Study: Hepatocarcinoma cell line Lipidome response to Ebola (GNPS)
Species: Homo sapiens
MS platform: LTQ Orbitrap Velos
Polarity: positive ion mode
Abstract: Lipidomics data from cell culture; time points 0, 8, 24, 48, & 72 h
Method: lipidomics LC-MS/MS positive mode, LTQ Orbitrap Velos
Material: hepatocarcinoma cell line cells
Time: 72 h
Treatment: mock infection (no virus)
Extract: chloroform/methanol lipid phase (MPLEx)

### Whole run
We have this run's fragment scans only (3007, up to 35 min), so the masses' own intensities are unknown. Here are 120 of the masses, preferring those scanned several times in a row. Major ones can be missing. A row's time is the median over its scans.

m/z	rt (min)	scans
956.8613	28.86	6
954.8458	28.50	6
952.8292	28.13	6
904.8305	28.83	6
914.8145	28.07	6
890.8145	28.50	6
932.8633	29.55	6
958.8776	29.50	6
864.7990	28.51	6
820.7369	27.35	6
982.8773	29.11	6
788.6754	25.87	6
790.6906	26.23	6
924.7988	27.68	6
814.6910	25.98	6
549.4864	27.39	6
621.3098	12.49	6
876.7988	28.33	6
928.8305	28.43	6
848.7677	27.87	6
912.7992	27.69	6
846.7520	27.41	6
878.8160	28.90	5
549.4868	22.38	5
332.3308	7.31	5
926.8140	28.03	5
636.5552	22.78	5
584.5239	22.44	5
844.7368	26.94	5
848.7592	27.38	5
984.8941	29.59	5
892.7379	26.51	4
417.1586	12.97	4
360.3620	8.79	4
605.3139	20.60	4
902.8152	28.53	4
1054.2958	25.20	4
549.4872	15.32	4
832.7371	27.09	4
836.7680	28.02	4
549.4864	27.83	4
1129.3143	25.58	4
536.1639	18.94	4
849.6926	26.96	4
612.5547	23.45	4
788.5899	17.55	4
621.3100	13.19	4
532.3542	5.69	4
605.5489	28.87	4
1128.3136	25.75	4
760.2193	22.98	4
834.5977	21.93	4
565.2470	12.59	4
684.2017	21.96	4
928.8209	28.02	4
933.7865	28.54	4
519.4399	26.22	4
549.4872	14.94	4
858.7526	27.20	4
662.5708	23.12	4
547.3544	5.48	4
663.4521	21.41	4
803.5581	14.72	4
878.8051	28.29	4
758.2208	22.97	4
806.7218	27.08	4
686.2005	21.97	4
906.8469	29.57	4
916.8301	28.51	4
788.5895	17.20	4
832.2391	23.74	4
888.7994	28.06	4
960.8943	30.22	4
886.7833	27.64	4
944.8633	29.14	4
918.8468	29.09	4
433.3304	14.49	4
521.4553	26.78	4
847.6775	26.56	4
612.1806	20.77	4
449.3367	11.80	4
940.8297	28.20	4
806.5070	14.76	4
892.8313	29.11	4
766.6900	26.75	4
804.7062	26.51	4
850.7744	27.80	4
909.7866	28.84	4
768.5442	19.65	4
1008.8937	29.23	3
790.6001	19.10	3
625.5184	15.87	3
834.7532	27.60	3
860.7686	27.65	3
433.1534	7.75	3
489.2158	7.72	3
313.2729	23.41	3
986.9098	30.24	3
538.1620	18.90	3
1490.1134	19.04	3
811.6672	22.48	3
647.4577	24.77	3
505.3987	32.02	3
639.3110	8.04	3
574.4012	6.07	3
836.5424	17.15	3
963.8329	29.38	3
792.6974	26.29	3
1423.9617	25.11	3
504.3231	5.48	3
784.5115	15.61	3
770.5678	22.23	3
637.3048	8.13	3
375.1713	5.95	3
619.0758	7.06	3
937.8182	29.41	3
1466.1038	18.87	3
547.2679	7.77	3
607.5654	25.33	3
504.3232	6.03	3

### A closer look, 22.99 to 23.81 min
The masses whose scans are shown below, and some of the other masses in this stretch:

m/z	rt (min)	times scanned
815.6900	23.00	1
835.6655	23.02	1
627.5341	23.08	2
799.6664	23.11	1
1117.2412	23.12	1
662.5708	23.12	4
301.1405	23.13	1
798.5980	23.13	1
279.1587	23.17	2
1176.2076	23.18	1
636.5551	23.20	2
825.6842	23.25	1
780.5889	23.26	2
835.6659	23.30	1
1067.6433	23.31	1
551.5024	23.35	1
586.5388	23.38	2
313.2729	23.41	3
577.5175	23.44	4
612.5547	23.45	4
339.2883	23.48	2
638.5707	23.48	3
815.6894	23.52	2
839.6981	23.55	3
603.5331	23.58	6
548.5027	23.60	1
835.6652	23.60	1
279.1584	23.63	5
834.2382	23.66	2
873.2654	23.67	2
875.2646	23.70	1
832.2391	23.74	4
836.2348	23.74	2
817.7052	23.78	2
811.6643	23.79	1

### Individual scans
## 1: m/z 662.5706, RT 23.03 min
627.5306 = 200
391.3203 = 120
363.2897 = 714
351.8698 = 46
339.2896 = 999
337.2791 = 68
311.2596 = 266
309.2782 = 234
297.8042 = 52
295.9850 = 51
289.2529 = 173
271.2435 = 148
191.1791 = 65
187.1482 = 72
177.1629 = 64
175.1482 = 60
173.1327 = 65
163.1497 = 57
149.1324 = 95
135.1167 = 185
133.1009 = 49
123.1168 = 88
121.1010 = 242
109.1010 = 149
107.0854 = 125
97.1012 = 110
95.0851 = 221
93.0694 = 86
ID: Ion formula C41H76NO5+; adduct and structure open. (p = 0.99). Likely class: Glycerolipids.
Peak formulas, by exact mass: 391.3203 C25H43O3+ | 363.2897 C23H39O3+ | 339.2896 C21H39O3+ | 311.2596 C22H33N+• | 309.2782 C20H37O2+ | 289.2529 C20H33O+ | 191.1791 C14H23+ | 187.1482 C14H19+ | 177.1629 C13H21+ | 175.1482 C13H19+ | 173.1327 C13H17+ | 149.1324 C11H17+ | 135.1167 C10H15+ | 133.1009 C10H13+ | 123.1168 C9H15+ | 121.1010 C9H13+ | 109.1010 C8H13+ | 107.0854 C8H11+ | 97.1012 C7H13+ | 95.0851 C7H11+ | 93.0694 C7H9+

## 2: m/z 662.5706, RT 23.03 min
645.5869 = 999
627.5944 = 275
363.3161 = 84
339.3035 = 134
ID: Best ion formula, uncertain: C41H76NO5+. A better scan would help confirm this. Some main peaks are unassigned, so the spectrum may be mixed.

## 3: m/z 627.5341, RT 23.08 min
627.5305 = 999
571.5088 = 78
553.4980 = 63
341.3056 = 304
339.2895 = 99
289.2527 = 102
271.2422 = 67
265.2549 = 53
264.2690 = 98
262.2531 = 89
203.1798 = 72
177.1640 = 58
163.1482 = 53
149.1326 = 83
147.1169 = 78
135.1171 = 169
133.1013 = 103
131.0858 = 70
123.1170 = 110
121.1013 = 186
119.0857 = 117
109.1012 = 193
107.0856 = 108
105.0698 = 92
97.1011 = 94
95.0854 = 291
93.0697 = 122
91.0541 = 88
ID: Ranked ion formulas (unconfirmed): C41H71O4+, score 0.83. Assuming C41H71O4+: fragment formulas: 571.5088 C38H67O3+, 553.4980 C38H65O2+, 341.3056 C21H41O3+, 339.2895 C21H39O3+, 289.2527 C20H33O+, 271.2422 C20H31+, 203.1798 C15H23+, 177.1640 C13H21+, 163.1482 C12H19+, 149.1326 C11H17+, 147.1169 C11H15+, 135.1171 C10H15+, 133.1013 C10H13+, 131.0858 C10H11+, 123.1170 C9H15+, 121.1013 C9H13+, 119.0857 C9H11+, 109.1012 C8H13+, 107.0856 C8H11+, 105.0698 C8H9+, 97.1011 C7H13+, 95.0854 C7H11+, 93.0697 C7H9+, 91.0541 C7H7+. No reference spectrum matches.

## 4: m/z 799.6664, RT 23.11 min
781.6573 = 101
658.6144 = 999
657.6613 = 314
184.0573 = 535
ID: C46H92N2O6P+; most likely C46H91N2O6P as [M+H]+. No structure assigned. A better scan would help confirm this. (p = 0.81).
Peak formulas, by exact mass: 781.6573 C46H90N2O5P+ (H2O lost) | 658.6144 C43H80NO3+

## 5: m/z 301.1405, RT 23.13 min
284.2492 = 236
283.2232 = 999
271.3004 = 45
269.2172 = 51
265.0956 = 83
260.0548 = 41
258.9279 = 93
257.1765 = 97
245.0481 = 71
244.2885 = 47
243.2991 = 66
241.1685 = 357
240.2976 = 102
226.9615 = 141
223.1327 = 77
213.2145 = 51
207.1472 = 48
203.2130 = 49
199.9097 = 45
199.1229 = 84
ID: Ion formula C16H22NaO4+; adduct and structure open. Another ion of the same compound would help confirm this.

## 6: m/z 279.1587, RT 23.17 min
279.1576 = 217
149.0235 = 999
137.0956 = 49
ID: C16H23O4+; most likely C16H22O4 as [M+H]+. No structure assigned. (p = 0.96). Likely class: Benzene and substituted derivatives.
Peak formulas, by exact mass: 279.1576 C16H23O4+ (precursor) | 149.0235 C8H5O3+ | 137.0956 C9H13O+
Ranked candidates for C16H22O4 [M+H]+: 0.46 Dibutyl phthalate, CCCCOC(=O)c1ccccc1C(=O)OCCCC | 0.08 Diisobutyl phthalate, CC(C)COC(=O)c1ccccc1C(=O)OCC(C)C | 0.06 MEHP, CCCCC(CC)COC(=O)c1ccccc1C(=O)O | 0.05 Octyl hydrogen phthalate, CCCCCCCCOC(=O)c1ccccc1C(=O)O | 0.35 none of these

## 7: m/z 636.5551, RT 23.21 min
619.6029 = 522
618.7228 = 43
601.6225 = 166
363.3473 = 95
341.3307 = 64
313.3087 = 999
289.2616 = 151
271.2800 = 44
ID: Ion formula C39H74NO5+; adduct and structure open. A better scan would help confirm this.

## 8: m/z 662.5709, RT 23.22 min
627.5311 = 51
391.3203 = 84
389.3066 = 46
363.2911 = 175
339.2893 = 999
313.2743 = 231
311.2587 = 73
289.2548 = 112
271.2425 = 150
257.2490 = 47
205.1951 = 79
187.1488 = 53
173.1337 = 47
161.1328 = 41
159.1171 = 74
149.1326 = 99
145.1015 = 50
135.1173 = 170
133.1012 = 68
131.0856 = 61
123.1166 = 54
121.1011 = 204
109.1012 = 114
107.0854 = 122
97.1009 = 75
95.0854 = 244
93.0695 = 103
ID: DG 38:4, C41H72O5, [M+NH4]+; diacylglycerol by its class-specific fragments.
Peak formulas, by exact mass: 391.3203 C25H43O3+ | 389.3066 C25H41O3+ | 363.2911 C26H37N+• | 339.2893 C21H39O3+ | 313.2743 C19H37O3+ | 311.2587 C19H35O3+ | 271.2425 C20H31+ | 205.1951 C15H25+ | 187.1488 C14H19+ | 161.1328 C12H17+ | 159.1171 C12H15+ | 149.1326 C11H17+ | 145.1015 C11H13+ | 135.1173 C10H15+ | 133.1012 C10H13+ | 131.0856 C10H11+ | 123.1166 C9H15+ | 121.1011 C9H13+ | 109.1012 C8H13+ | 107.0854 C8H11+ | 97.1009 C7H13+ | 95.0854 C7H11+ | 93.0695 C7H9+

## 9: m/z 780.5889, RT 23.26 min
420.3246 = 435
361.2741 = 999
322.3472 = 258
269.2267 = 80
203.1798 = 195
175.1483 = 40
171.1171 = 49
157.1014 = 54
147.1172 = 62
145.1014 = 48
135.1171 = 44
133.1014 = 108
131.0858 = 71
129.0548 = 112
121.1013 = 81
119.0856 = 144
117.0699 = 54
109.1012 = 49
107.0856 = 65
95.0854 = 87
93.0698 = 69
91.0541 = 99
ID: Ion formula C45H83NO7P+; adduct and structure open. (p = 1.00). Likely class: Glycerophospholipids.
Peak formulas, by exact mass: 361.2741 C23H37O3+ | 322.3472 C22H44N+ | 269.2267 C20H29+ | 203.1798 C15H23+ | 175.1483 C13H19+ | 171.1171 C13H15+ | 157.1014 C12H13+ | 147.1172 C11H15+ | 145.1014 C11H13+ | 135.1171 C10H15+ | 133.1014 C10H13+ | 131.0858 C10H11+ | 129.0548 C6H9O3+ | 121.1013 C9H13+ | 119.0856 C9H11+ | 117.0699 C9H9+ | 109.1012 C8H13+ | 107.0856 C8H11+ | 95.0854 C7H11+ | 93.0698 C7H9+ | 91.0541 C7H7+

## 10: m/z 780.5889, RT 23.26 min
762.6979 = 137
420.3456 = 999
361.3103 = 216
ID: Ion formula C45H83NO7P+; adduct and structure open. (p = 0.98). Likely class: Glycerophospholipids. A better scan would help confirm this.
Peak formulas, by exact mass: 420.3456 C26H46NO3+ | 361.3103 C24H41O2+

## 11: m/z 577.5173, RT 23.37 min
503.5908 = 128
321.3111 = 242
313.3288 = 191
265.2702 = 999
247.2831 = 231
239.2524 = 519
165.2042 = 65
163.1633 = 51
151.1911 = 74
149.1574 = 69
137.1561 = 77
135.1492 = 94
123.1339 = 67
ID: Ion formula C37H69O4+; adduct and structure open. A better scan would help confirm this.

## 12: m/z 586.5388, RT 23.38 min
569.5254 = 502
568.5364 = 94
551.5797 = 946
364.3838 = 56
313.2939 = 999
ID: Ion formula C35H72NO5+; adduct and structure open. A better scan would help confirm this. Some main peaks are unassigned, so the spectrum may be mixed.

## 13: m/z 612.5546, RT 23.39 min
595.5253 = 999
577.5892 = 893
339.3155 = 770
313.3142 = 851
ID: Best ion formula, uncertain: C37H74NO5+. A better scan would help confirm this.

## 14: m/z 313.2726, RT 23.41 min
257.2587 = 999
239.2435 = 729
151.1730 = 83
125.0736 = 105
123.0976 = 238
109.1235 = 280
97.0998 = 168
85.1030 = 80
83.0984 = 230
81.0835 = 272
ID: Best ion formula, uncertain: C19H37O3+. A better scan would help confirm this. Some main peaks are unassigned, so the spectrum may be mixed.

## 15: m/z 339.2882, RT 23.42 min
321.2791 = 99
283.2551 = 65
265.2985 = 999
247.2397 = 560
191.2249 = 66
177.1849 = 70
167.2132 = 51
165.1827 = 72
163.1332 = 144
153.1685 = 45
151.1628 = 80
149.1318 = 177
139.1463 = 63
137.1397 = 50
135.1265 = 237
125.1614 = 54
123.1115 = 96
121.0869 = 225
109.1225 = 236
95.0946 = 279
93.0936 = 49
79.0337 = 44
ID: Ion formula C21H39O3+; adduct and structure open. A better scan would help confirm this. Some main peaks are unassigned, so the spectrum may be mixed.

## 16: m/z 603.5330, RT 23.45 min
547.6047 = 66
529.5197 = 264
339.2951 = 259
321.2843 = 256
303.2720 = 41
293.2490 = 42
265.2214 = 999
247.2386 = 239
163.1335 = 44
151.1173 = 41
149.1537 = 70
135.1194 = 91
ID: Best ion formula, uncertain: C39H71O4+.

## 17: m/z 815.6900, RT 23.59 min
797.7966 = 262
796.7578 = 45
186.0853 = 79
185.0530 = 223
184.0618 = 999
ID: Tentatively the lipid SM 42:2;O2 (C47H93N2O6P, [M+H]+). What was isolated is the M+2 isotope of that ion. (p = 0.65)

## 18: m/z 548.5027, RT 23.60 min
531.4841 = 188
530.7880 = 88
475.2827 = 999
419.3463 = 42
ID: Ion formula C35H66NO3+; adduct and structure open. A better scan would help confirm this. Some main peaks are unassigned, so the spectrum may be mixed.

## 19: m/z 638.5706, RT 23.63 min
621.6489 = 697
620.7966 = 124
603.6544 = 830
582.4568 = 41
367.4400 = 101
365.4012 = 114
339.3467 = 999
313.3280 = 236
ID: Ion formula C39H76NO5+; adduct and structure open. A better scan would help confirm this. Some main peaks are unassigned, so the spectrum may be mixed.

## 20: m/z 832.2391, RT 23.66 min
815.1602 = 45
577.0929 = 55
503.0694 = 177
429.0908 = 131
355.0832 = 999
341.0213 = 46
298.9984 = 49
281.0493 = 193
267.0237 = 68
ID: Likely siloxane background ion. A better scan would help confirm this. (p = 0.93)

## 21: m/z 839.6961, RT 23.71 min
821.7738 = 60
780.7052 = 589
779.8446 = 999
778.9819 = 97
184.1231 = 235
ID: Best ion formula, uncertain: C49H96N2O6P+. A better scan would help confirm this. Some main peaks are unassigned, so the spectrum may be mixed.

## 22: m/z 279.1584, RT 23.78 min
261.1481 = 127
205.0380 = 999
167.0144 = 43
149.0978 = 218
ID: Best ion formula, uncertain: C16H23O4+. Some main peaks are unassigned, so the spectrum may be mixed.

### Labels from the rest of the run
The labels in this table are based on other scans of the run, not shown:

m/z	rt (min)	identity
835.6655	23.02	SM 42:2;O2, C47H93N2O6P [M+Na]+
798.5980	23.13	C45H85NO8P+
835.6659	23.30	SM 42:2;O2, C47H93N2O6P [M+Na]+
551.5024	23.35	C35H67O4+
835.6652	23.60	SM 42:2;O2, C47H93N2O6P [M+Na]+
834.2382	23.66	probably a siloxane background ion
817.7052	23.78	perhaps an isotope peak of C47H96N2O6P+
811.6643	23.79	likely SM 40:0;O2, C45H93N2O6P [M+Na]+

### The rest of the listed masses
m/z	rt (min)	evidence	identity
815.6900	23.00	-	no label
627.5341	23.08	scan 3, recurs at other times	no label (perhaps background, or a peak's tail)
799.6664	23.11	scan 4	probably C46H91N2O6P [M+H]+
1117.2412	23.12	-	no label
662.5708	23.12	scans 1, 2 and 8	DG 38:4, C41H72O5 [M+NH4]+
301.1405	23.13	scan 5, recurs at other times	probably C16H22NaO4+ (perhaps background, or a peak's tail)
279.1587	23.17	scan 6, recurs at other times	probably C16H22O4 [M+H]+ (perhaps background, or a peak's tail)
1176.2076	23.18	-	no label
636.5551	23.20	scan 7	probably C39H74NO5+
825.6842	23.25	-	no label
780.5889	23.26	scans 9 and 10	C45H83NO7P+
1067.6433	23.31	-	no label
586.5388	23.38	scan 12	probably C35H72NO5+ (the spectrum may be mixed)
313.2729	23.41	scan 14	tentatively C19H37O3+ (the spectrum may be mixed)
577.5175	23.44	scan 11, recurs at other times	probably C37H69O4+ (perhaps background, or a peak's tail)
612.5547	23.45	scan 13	tentatively C37H74NO5+
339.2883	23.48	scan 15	probably C21H39O3+ (the spectrum may be mixed)
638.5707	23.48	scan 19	probably C39H76NO5+ (the spectrum may be mixed)
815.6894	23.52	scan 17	perhaps an isotope peak of C47H94N2O6P+
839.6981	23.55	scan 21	tentatively C49H96N2O6P+ (the spectrum may be mixed)
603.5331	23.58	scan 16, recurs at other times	tentatively C39H71O4+ (perhaps background, or a peak's tail)
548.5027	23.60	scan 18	probably C35H66NO3+ (the spectrum may be mixed)
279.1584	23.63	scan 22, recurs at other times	tentatively C16H23O4+ (the spectrum may be mixed) (perhaps background, or a peak's tail)
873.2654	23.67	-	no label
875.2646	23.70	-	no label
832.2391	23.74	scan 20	probably a siloxane background ion
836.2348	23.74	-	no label